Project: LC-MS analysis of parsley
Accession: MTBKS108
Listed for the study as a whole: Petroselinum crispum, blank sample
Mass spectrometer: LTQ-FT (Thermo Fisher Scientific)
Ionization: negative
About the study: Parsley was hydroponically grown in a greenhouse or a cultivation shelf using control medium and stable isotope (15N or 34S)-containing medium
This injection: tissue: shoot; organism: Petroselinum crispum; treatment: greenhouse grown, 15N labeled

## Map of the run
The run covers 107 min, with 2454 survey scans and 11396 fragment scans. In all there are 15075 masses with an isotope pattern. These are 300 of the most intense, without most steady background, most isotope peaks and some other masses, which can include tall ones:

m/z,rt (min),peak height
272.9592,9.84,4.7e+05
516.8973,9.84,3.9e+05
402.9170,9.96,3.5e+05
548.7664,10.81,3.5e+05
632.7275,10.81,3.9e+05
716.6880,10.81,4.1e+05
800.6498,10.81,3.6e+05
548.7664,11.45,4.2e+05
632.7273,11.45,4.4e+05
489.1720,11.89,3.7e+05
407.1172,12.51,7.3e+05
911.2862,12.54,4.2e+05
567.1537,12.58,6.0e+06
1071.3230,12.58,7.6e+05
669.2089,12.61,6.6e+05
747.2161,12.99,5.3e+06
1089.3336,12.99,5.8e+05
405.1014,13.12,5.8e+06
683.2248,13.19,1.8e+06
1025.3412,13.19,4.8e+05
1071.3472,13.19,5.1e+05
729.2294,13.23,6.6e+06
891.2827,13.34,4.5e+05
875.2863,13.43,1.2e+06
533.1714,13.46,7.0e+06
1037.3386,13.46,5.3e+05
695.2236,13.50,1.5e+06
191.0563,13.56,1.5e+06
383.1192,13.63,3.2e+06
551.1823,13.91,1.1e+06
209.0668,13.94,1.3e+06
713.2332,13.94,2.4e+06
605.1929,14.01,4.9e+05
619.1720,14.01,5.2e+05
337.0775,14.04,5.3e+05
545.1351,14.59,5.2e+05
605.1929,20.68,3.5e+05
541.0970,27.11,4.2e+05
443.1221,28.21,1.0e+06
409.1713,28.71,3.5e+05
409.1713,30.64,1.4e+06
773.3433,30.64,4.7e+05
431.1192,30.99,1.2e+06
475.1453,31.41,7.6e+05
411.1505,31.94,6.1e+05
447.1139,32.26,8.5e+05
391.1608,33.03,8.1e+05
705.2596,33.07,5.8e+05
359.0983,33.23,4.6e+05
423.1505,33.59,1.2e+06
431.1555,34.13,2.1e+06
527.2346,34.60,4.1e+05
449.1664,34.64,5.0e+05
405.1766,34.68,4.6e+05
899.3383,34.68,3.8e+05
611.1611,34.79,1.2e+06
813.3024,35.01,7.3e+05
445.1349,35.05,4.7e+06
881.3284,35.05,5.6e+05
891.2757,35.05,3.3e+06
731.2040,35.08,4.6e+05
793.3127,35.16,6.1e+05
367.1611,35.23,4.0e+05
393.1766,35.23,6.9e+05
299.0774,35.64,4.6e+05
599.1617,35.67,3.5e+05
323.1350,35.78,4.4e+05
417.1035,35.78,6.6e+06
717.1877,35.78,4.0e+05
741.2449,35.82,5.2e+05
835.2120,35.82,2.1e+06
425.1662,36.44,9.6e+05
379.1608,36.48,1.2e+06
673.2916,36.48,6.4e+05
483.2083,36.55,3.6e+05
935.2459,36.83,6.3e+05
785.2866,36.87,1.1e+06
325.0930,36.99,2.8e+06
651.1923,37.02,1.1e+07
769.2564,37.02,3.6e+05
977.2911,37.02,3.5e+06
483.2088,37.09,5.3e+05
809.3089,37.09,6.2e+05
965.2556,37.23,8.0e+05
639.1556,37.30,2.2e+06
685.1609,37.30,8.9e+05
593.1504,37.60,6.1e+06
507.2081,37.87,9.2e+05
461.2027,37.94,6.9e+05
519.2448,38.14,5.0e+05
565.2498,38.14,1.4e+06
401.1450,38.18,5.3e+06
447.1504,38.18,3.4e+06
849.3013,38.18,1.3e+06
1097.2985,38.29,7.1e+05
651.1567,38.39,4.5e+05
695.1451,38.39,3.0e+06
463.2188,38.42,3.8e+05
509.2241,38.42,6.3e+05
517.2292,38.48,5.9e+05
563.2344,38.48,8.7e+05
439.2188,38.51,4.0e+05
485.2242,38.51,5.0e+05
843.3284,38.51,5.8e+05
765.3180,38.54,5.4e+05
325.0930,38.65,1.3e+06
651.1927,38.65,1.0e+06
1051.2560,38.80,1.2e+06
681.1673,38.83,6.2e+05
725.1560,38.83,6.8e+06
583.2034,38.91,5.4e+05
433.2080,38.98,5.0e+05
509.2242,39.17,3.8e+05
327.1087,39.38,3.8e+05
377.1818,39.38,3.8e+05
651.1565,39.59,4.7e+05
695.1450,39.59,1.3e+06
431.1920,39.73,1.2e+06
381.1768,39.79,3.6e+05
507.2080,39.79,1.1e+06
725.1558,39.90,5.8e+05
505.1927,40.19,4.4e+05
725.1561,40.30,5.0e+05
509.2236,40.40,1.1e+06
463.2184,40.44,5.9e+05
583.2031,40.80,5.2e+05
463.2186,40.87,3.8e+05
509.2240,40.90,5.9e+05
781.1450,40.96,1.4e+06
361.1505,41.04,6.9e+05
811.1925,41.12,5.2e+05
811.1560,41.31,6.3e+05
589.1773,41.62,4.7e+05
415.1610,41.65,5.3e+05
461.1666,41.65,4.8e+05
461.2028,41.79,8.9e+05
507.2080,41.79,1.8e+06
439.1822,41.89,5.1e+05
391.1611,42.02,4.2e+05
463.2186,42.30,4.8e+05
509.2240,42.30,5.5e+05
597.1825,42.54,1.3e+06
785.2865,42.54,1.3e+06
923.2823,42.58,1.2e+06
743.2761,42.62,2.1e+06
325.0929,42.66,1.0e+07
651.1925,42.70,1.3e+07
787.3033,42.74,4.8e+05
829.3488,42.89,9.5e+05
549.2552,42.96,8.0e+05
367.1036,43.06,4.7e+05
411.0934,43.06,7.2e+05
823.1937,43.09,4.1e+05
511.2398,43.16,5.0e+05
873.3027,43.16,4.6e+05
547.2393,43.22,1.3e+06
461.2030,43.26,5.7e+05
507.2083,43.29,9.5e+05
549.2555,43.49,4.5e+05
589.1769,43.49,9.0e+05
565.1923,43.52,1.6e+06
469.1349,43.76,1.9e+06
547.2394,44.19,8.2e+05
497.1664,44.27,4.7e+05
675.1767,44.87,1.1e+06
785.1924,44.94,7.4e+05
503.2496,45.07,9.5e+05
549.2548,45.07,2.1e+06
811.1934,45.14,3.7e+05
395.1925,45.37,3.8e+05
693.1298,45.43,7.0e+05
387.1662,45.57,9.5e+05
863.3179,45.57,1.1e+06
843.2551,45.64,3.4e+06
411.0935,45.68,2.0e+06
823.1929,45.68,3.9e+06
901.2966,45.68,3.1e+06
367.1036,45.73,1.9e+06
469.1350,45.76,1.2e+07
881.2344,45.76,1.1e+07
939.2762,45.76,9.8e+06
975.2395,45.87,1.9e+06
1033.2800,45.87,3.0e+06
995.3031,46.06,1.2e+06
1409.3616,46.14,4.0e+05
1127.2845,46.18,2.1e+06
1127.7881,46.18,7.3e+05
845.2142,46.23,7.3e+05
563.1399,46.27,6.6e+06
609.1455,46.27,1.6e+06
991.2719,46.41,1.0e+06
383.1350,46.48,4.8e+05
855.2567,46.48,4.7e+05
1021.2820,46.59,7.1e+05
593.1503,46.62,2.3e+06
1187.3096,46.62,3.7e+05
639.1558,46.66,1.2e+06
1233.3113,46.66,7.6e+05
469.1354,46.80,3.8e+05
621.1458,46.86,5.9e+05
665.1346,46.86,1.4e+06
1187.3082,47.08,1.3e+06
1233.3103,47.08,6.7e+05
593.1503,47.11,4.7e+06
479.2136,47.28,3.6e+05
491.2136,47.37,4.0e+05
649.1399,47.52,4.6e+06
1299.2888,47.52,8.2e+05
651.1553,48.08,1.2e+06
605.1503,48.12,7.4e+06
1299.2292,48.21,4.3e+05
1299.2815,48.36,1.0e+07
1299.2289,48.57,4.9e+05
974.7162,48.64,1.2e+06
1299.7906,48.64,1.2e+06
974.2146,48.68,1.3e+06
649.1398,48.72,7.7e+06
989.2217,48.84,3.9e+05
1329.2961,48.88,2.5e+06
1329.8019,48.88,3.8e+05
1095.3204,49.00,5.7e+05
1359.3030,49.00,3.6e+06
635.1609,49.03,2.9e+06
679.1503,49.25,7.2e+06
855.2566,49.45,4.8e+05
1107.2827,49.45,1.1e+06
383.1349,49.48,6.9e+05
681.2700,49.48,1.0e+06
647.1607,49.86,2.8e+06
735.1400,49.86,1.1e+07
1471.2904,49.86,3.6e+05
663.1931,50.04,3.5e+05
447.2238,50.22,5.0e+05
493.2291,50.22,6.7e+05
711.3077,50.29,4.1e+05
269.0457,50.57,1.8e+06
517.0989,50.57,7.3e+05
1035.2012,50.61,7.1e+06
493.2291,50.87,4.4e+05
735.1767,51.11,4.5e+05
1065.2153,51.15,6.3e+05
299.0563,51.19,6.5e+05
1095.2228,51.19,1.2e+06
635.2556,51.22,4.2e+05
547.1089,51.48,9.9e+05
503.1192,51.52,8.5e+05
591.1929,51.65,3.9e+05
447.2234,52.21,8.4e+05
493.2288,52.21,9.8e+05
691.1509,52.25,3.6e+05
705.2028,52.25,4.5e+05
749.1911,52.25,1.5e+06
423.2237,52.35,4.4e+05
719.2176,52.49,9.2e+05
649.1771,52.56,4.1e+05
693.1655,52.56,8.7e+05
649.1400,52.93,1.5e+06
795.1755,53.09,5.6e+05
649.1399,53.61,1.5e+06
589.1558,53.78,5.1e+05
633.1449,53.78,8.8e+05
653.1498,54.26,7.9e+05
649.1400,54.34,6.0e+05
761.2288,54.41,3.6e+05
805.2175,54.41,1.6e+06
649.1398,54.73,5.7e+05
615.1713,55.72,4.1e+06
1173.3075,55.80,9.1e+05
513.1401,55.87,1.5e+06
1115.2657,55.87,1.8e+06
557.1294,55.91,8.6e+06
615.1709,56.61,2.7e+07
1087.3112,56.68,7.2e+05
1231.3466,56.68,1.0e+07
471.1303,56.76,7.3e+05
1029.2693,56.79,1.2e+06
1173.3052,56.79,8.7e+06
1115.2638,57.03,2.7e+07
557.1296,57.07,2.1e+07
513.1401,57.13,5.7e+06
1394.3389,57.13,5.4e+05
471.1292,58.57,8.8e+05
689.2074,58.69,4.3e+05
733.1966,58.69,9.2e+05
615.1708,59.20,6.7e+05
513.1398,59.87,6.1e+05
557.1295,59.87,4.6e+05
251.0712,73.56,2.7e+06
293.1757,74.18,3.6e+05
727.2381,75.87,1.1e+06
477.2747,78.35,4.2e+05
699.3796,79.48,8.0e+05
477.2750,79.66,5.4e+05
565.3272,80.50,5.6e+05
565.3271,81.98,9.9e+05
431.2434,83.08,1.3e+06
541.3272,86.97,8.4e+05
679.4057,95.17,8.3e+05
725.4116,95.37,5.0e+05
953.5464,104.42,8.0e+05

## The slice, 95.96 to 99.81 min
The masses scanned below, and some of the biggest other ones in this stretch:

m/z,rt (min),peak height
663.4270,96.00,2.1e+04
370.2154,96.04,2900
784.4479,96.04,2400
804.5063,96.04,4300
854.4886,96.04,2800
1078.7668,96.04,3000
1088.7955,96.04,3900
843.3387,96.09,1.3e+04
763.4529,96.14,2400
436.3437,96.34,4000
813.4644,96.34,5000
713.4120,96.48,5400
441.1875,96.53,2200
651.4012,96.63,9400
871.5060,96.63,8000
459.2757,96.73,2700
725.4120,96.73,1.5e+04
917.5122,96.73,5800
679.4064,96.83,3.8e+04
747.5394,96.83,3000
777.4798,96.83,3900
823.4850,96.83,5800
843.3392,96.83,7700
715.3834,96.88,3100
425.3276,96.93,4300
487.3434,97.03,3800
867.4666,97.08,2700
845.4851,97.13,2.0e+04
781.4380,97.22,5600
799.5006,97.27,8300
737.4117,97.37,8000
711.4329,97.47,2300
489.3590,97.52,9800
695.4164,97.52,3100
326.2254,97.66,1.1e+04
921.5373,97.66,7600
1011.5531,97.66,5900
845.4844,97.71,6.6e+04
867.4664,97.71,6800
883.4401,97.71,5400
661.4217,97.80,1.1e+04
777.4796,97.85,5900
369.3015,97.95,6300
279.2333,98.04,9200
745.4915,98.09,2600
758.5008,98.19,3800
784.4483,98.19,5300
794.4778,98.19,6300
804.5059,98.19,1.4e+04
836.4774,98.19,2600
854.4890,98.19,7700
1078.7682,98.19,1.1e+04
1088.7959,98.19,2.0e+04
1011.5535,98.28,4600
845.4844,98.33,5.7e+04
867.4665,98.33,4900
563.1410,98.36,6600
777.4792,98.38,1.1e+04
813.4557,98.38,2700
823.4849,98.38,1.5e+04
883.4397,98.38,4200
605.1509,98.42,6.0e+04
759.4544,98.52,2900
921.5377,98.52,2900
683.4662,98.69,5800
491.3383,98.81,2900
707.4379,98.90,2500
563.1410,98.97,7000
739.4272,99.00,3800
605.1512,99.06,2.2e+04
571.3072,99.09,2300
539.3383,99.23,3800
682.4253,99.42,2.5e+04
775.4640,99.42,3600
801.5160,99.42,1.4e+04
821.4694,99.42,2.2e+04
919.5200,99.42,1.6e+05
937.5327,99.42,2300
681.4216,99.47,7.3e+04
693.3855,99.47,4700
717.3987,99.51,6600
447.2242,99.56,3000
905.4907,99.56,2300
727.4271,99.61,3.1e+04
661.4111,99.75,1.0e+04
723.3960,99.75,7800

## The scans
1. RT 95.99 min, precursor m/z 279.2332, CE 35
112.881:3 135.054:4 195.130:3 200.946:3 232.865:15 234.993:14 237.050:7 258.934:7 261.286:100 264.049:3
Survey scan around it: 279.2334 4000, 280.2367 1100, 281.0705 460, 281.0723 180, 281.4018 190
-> Tentative composition C18H31O2-. May be an in-source fragment. Some main peaks are unassigned, so the spectrum may be mixed.

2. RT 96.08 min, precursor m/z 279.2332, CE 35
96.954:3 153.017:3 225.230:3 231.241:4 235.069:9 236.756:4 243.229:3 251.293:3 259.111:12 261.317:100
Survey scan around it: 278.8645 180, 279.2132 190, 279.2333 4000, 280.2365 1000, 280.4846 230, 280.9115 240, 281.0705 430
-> Tentative composition C18H31O2-. May be an in-source fragment. Some main peaks are unassigned, so the spectrum may be mixed.

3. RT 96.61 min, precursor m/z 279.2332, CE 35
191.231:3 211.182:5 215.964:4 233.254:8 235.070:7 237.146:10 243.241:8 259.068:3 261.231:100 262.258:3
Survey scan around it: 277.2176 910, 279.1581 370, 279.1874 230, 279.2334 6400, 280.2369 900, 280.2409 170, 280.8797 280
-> Tentative composition C18H31O2-. This scan alone may not settle the call. Some main peaks are unassigned, so the spectrum may be mixed.

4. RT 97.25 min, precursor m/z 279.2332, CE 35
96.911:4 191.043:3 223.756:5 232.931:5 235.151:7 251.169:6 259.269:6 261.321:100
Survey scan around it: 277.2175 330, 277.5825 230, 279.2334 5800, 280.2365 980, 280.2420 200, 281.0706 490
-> Tentative composition C18H31O2-. This scan alone may not settle the call. Some main peaks are unassigned, so the spectrum may be mixed.

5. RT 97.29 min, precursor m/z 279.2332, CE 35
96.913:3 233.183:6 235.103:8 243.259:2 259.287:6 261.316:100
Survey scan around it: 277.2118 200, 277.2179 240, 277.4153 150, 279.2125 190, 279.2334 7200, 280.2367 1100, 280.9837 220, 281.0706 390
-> Tentative composition C18H31O2-. This scan alone may not settle the call. Some main peaks are unassigned, so the spectrum may be mixed.

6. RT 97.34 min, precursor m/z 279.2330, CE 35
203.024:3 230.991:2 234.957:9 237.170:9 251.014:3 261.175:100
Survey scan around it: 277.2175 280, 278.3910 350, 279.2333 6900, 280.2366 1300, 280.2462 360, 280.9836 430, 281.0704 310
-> Tentative composition C18H31O2-. Some main peaks are unassigned, so the spectrum may be mixed.

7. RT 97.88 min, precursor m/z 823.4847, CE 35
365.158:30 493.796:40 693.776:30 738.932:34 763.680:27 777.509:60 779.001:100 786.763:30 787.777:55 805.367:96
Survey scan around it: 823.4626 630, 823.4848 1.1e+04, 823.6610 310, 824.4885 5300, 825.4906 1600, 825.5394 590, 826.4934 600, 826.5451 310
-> Tentative composition C44H71O14-. Some main peaks are unassigned, so the spectrum may be mixed.

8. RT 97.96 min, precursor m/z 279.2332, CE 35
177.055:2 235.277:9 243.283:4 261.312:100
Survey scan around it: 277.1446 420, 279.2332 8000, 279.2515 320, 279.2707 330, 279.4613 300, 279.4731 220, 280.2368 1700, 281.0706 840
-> Tentative composition C18H31O2-. May be an in-source fragment. Some main peaks are unassigned, so the spectrum may be mixed.

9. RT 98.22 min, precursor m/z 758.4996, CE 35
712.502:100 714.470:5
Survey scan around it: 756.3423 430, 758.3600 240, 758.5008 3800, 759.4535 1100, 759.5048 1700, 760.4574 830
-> Tentative composition C40H73NO10P-.

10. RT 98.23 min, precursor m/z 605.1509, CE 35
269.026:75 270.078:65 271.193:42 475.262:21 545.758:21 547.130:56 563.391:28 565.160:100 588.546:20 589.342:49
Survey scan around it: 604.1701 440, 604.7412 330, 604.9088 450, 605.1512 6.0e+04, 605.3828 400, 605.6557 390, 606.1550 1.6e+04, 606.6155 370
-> Tentative composition C28H29O15-. This scan alone may not settle the call. Some main peaks are unassigned, so the spectrum may be mixed.

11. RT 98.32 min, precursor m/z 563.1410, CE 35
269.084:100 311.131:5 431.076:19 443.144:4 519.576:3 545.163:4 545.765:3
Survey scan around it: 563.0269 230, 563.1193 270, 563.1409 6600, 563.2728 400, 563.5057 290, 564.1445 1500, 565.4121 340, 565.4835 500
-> Tentative composition C26H27O14-. This scan alone may not settle the call.

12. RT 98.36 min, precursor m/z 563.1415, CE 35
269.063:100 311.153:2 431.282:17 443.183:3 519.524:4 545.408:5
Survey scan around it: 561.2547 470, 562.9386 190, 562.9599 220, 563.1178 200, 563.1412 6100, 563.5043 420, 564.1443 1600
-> Tentative composition C26H27O14-. This scan alone may not settle the call.

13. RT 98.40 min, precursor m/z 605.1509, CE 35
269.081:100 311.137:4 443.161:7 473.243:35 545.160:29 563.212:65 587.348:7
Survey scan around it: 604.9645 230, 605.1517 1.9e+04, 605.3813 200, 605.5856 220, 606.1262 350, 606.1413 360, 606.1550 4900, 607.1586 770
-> Tentative composition C28H29O15-. This scan alone may not settle the call. Some main peaks are unassigned, so the spectrum may be mixed.

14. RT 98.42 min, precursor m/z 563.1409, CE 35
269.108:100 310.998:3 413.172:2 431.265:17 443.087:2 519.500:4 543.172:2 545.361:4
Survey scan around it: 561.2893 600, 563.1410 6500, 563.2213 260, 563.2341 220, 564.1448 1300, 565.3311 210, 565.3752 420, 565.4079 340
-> Tentative composition C26H27O14-. This scan alone may not settle the call. Some main peaks are unassigned, so the spectrum may be mixed.

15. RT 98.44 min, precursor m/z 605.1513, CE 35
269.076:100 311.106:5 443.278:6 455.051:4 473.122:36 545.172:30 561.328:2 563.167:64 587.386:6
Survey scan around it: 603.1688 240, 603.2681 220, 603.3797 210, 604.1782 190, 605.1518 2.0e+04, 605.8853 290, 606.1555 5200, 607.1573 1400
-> Tentative composition C28H29O15-. This scan alone may not settle the call. Some main peaks are unassigned, so the spectrum may be mixed.

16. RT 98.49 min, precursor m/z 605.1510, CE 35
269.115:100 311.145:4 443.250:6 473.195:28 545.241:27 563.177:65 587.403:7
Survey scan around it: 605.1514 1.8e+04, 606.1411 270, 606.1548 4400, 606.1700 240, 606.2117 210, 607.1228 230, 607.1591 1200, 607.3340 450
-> Tentative composition C28H29O15-. This scan alone may not settle the call. Some main peaks are unassigned, so the spectrum may be mixed.

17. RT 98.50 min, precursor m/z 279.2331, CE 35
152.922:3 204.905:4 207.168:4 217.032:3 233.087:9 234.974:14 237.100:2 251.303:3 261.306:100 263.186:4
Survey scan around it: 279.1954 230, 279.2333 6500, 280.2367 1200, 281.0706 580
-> The ion is C18H31O2-. This scan alone may not settle the call. Some main peaks are unassigned, so the spectrum may be mixed.

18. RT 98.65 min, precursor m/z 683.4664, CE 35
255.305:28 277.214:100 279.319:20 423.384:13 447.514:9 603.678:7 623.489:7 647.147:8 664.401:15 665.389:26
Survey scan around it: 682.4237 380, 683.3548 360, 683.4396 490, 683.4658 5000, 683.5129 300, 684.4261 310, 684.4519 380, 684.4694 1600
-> Tentative composition C38H68O8P-. Some main peaks are unassigned, so the spectrum may be mixed.

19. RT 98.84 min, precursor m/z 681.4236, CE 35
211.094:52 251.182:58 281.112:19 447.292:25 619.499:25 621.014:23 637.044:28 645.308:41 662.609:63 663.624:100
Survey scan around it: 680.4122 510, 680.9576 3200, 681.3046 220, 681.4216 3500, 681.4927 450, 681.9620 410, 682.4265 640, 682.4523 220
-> Tentative composition C37H61O11-. This scan alone may not settle the call. Some main peaks are unassigned, so the spectrum may be mixed. The spectrum may be mixed.

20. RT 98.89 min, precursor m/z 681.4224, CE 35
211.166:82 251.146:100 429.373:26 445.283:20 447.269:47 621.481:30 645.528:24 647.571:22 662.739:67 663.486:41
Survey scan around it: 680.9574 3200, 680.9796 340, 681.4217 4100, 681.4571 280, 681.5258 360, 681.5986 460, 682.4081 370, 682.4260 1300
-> Tentative composition C37H61O11-. This scan alone may not settle the call. Some main peaks are unassigned, so the spectrum may be mixed. The spectrum may be mixed.

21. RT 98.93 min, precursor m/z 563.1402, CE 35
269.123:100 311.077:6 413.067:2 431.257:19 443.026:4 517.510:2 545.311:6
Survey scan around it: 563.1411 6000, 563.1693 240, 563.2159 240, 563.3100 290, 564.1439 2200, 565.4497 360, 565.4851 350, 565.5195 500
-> The ion is C26H27O14-.

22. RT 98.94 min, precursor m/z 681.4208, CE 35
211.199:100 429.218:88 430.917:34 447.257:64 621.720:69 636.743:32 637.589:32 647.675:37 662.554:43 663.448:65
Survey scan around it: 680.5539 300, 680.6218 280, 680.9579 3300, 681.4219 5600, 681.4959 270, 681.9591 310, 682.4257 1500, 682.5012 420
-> Tentative composition C37H61O11-. This scan alone may not settle the call. Some main peaks are unassigned, so the spectrum may be mixed.

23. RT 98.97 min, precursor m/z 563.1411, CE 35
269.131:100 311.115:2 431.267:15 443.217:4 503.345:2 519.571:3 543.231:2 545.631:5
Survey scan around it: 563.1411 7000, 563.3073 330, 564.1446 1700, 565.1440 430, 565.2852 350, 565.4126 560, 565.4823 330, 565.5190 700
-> The ion is C26H27O14-. This scan alone may not settle the call. Some main peaks are unassigned, so the spectrum may be mixed.

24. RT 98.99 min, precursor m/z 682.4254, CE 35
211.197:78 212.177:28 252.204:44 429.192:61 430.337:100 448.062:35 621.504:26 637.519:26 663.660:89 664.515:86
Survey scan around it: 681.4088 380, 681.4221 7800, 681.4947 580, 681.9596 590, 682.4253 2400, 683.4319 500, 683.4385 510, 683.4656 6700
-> Tentative composition C37H61O11-. What was isolated is the M+1 isotope of that ion.

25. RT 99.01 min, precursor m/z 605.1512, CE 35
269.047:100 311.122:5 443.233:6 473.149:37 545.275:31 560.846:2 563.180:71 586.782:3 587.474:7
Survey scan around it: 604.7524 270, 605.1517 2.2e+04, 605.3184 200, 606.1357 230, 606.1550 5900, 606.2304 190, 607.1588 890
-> Tentative composition C28H29O15-. This scan alone may not settle the call.

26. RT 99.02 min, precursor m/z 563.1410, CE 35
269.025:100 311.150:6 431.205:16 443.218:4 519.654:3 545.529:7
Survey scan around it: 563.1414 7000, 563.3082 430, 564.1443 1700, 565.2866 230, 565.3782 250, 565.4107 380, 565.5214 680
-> The ion is C26H27O14-. This scan alone may not settle the call.
Ranked candidates for C26H28O14 [M-H]-: Apiin, O=c1cc(-c2ccc(O)cc2)oc2cc(OC3OC(CO)C(O)C(O)C3OC3OCC(O)(CO)C3O)cc(O)c12 26% | O=c1cc(-c2ccc(O)cc2)oc2cc(OC3OC(CO)C(OC4OCC(O)(CO)C4O)C(O)C3O)cc(O)c12 5% | O=c1cc(-c2ccc(OC3OC(CO)C(OC4OC(CO)C(O)C4O)C(O)C3O)cc2)oc2cc(O)cc(O)c12 4% | O=c1cc(-c2ccc(O)cc2)oc2cc(OC3OC(CO)C(O)C(O)C3OC3OCC(O)C(O)C3O)cc(O)c12 4% | O=c1cc(OC2OC(CO)C(O)C(O)C2OC2OCC(O)(CO)C2O)cc2oc(-c3ccc(O)cc3)cc(O)c1-2 3% | something else 58%

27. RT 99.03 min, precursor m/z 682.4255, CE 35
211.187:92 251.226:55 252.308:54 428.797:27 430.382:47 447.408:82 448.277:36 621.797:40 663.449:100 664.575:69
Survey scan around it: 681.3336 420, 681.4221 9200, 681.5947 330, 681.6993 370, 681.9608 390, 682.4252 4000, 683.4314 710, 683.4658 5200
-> Tentative composition C37H61O11-. What was isolated is the M+1 isotope of that ion.

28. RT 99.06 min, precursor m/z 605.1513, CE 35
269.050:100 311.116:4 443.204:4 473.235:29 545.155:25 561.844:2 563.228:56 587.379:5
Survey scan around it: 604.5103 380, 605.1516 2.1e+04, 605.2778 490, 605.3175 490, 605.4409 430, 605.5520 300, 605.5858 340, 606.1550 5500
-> Tentative composition C28H29O15-. This scan alone may not settle the call.

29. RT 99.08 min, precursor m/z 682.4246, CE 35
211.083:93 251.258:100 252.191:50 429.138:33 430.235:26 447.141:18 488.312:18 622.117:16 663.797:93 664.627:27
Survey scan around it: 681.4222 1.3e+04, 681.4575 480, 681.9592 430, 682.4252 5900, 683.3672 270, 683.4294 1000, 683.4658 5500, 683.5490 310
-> Tentative composition C37H61O11-. What was isolated is the M+1 isotope of that ion.

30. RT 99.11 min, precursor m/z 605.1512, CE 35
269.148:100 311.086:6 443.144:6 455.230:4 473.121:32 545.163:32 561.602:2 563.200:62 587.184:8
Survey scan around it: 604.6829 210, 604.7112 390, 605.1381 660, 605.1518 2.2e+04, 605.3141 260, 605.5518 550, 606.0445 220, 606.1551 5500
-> Tentative composition C28H29O15-. This scan alone may not settle the call. Some main peaks are unassigned, so the spectrum may be mixed.

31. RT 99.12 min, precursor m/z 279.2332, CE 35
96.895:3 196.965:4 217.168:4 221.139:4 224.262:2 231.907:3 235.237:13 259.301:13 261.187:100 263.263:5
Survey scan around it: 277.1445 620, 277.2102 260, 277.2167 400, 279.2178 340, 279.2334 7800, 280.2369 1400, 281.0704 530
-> Tentative composition C18H31O2-. This scan alone may not settle the call. Some main peaks are unassigned, so the spectrum may be mixed.

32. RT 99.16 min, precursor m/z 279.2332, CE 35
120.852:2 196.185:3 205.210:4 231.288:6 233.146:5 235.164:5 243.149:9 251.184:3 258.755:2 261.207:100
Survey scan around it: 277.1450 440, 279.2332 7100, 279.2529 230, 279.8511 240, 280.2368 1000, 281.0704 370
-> Tentative composition C18H31O2-. This scan alone may not settle the call. Some main peaks are unassigned, so the spectrum may be mixed.

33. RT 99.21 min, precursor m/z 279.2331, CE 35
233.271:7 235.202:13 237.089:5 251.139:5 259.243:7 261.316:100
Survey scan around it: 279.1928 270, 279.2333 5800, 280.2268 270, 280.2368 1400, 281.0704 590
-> Tentative composition C18H31O2-. This scan alone may not settle the call. Some main peaks are unassigned, so the spectrum may be mixed.

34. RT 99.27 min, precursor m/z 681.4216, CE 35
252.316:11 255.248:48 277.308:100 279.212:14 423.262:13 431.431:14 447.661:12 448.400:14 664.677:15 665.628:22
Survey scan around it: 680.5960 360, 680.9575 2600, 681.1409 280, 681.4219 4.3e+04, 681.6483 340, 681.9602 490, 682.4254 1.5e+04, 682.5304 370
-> Tentative composition C37H61O11-. This scan alone may not settle the call. Some main peaks are unassigned, so the spectrum may be mixed.

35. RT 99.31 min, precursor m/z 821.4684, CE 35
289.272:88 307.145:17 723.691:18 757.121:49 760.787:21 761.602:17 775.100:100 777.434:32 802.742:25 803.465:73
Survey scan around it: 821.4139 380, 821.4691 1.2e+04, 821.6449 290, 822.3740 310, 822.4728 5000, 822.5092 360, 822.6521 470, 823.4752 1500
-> Tentative composition C44H69O14-. Some main peaks are unassigned, so the spectrum may be mixed.

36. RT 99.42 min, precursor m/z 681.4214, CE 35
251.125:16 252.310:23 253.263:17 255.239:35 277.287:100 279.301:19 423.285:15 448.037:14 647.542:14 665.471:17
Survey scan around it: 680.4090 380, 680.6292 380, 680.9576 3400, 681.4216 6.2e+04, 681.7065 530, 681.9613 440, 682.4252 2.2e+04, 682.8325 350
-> Tentative composition C37H61O11-. Some main peaks are unassigned, so the spectrum may be mixed.

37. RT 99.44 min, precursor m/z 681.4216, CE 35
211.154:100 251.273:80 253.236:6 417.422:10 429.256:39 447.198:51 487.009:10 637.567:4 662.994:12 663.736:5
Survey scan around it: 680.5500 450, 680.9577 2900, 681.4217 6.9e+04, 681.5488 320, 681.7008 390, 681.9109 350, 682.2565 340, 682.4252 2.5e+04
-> Tentative composition C37H61O11-. This scan alone may not settle the call. Some main peaks are unassigned, so the spectrum may be mixed.

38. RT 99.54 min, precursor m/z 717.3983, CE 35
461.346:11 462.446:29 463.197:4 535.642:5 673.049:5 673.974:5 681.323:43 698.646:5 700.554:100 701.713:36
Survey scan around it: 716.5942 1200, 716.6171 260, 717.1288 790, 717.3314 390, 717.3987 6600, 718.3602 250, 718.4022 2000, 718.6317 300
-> Tentative composition C37H62ClO11-. This ion alone may not settle the call. Some main peaks are unassigned, so the spectrum may be mixed.

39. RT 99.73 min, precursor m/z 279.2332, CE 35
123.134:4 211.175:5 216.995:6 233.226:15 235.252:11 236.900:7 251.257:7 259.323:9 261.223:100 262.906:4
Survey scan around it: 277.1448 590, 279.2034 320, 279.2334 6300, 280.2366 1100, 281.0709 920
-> The ion is C18H31O2-.
Annotated peaks: 261.223 C18H29O-

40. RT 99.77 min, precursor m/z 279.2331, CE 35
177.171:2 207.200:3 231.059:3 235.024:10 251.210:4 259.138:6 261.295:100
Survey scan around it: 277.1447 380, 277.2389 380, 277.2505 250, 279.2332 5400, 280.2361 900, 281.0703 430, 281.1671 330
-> The ion is C18H31O2-. This scan alone may not settle the call. Some main peaks are unassigned, so the spectrum may be mixed.

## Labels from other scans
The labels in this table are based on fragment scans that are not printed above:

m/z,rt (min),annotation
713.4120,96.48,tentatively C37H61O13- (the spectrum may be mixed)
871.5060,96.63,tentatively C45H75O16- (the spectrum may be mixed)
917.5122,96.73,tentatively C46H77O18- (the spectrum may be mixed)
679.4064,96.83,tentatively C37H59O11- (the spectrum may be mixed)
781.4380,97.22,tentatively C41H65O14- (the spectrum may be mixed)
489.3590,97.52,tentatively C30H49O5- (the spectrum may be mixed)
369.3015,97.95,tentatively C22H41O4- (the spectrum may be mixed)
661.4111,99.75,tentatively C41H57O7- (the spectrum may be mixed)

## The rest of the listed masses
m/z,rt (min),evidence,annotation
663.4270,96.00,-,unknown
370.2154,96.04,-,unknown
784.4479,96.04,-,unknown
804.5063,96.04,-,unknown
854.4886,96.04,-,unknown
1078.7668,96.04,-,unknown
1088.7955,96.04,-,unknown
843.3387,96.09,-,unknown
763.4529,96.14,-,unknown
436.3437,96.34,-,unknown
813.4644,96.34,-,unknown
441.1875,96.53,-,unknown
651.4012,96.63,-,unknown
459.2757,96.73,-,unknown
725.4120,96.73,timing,probably [M+HCOO]- of the molecule that gives 679.4064 (tentatively C37H60O11)
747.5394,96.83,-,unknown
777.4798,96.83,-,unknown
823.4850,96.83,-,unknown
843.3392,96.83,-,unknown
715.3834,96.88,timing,probably [M+Cl]- of the molecule that gives 679.4064 (tentatively C37H60O11)
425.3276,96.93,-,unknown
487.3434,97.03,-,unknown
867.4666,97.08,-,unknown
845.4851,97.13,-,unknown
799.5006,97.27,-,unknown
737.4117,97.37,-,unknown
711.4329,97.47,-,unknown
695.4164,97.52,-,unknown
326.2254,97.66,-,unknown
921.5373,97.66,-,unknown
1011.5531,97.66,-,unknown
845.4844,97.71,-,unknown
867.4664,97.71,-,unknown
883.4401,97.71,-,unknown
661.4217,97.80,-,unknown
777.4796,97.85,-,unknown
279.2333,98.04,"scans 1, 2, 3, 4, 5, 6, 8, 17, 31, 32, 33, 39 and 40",tentatively C18H31O2- (the spectrum may be mixed)
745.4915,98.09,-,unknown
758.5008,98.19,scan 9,"tentatively C40H73NO10P-, which with 804.5059 and 794.4778 fits [M-H]- of C40H74NO10P"
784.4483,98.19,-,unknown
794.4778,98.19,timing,probably [M+Cl]- of the molecule that gives 758.5008 (tentatively C40H74NO10P)
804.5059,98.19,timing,probably [M+HCOO]- of the molecule that gives 758.5008 (tentatively C40H74NO10P)
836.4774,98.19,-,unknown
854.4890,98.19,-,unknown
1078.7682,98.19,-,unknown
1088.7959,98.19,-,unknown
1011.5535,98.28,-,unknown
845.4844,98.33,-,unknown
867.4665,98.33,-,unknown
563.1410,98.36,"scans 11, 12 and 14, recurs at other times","tentatively C26H27O14- (perhaps background, or a peak's tail)"
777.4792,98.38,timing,probably [M-H]- of the molecule that gives 823.4849 (tentatively C43H70O12)
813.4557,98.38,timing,probably [M+Cl]- of the molecule that gives 823.4849 (tentatively C43H70O12)
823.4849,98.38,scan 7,"tentatively C44H71O14- (the spectrum may be mixed), which with 777.4792 and 813.4557 fits [M+HCOO]- of C43H70O12"
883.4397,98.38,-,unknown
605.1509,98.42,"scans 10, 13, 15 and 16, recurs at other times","tentatively C28H29O15- (the spectrum may be mixed) (perhaps background, or a peak's tail)"
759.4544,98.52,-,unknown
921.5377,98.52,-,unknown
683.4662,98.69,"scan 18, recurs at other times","tentatively C38H68O8P- (the spectrum may be mixed) (perhaps background, or a peak's tail)"
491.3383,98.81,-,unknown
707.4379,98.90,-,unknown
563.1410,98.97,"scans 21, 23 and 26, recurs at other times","probably C26H27O14- (perhaps background, or a peak's tail)"
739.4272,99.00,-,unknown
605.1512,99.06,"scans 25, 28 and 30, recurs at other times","tentatively C28H29O15- (perhaps background, or a peak's tail)"
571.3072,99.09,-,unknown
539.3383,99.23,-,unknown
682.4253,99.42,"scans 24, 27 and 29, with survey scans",probably an isotope peak of 681.4216
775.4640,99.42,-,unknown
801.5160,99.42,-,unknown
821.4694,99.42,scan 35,tentatively C44H69O14- (the spectrum may be mixed)
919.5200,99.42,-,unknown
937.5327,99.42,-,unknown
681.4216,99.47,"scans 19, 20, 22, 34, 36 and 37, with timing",probably [M-H]- of the molecule that gives 717.3987 (tentatively C37H62O11)
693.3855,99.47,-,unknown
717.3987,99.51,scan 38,"tentatively C37H62ClO11- (the spectrum may be mixed), which with 681.4216 and 727.4271 fits [M+Cl]- of C37H62O11"
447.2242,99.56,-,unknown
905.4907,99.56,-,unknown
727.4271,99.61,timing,probably [M+HCOO]- of the molecule that gives 717.3987 (tentatively C37H62O11)
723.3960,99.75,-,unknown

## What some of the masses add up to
- At 96.83 min, 3 masses probably come from one molecule, C37H60O11: 679.4064 [M-H]-, 725.4120 [M+HCOO]- and 715.3834 [M+Cl]-.
- At 98.19 min, 3 masses probably come from one molecule, C40H74NO10P: 758.5008 [M-H]-, 804.5059 [M+HCOO]- and 794.4778 [M+Cl]-.
- At 98.38 min, 3 masses probably come from one molecule, C43H70O12: 823.4849 [M+HCOO]-, 777.4792 [M-H]- and 813.4557 [M+Cl]-.
- At 99.51 min, 3 masses probably come from one molecule, C37H62O11: 717.3987 [M+Cl]-, 681.4216 [M-H]- and 727.4271 [M+HCOO]-.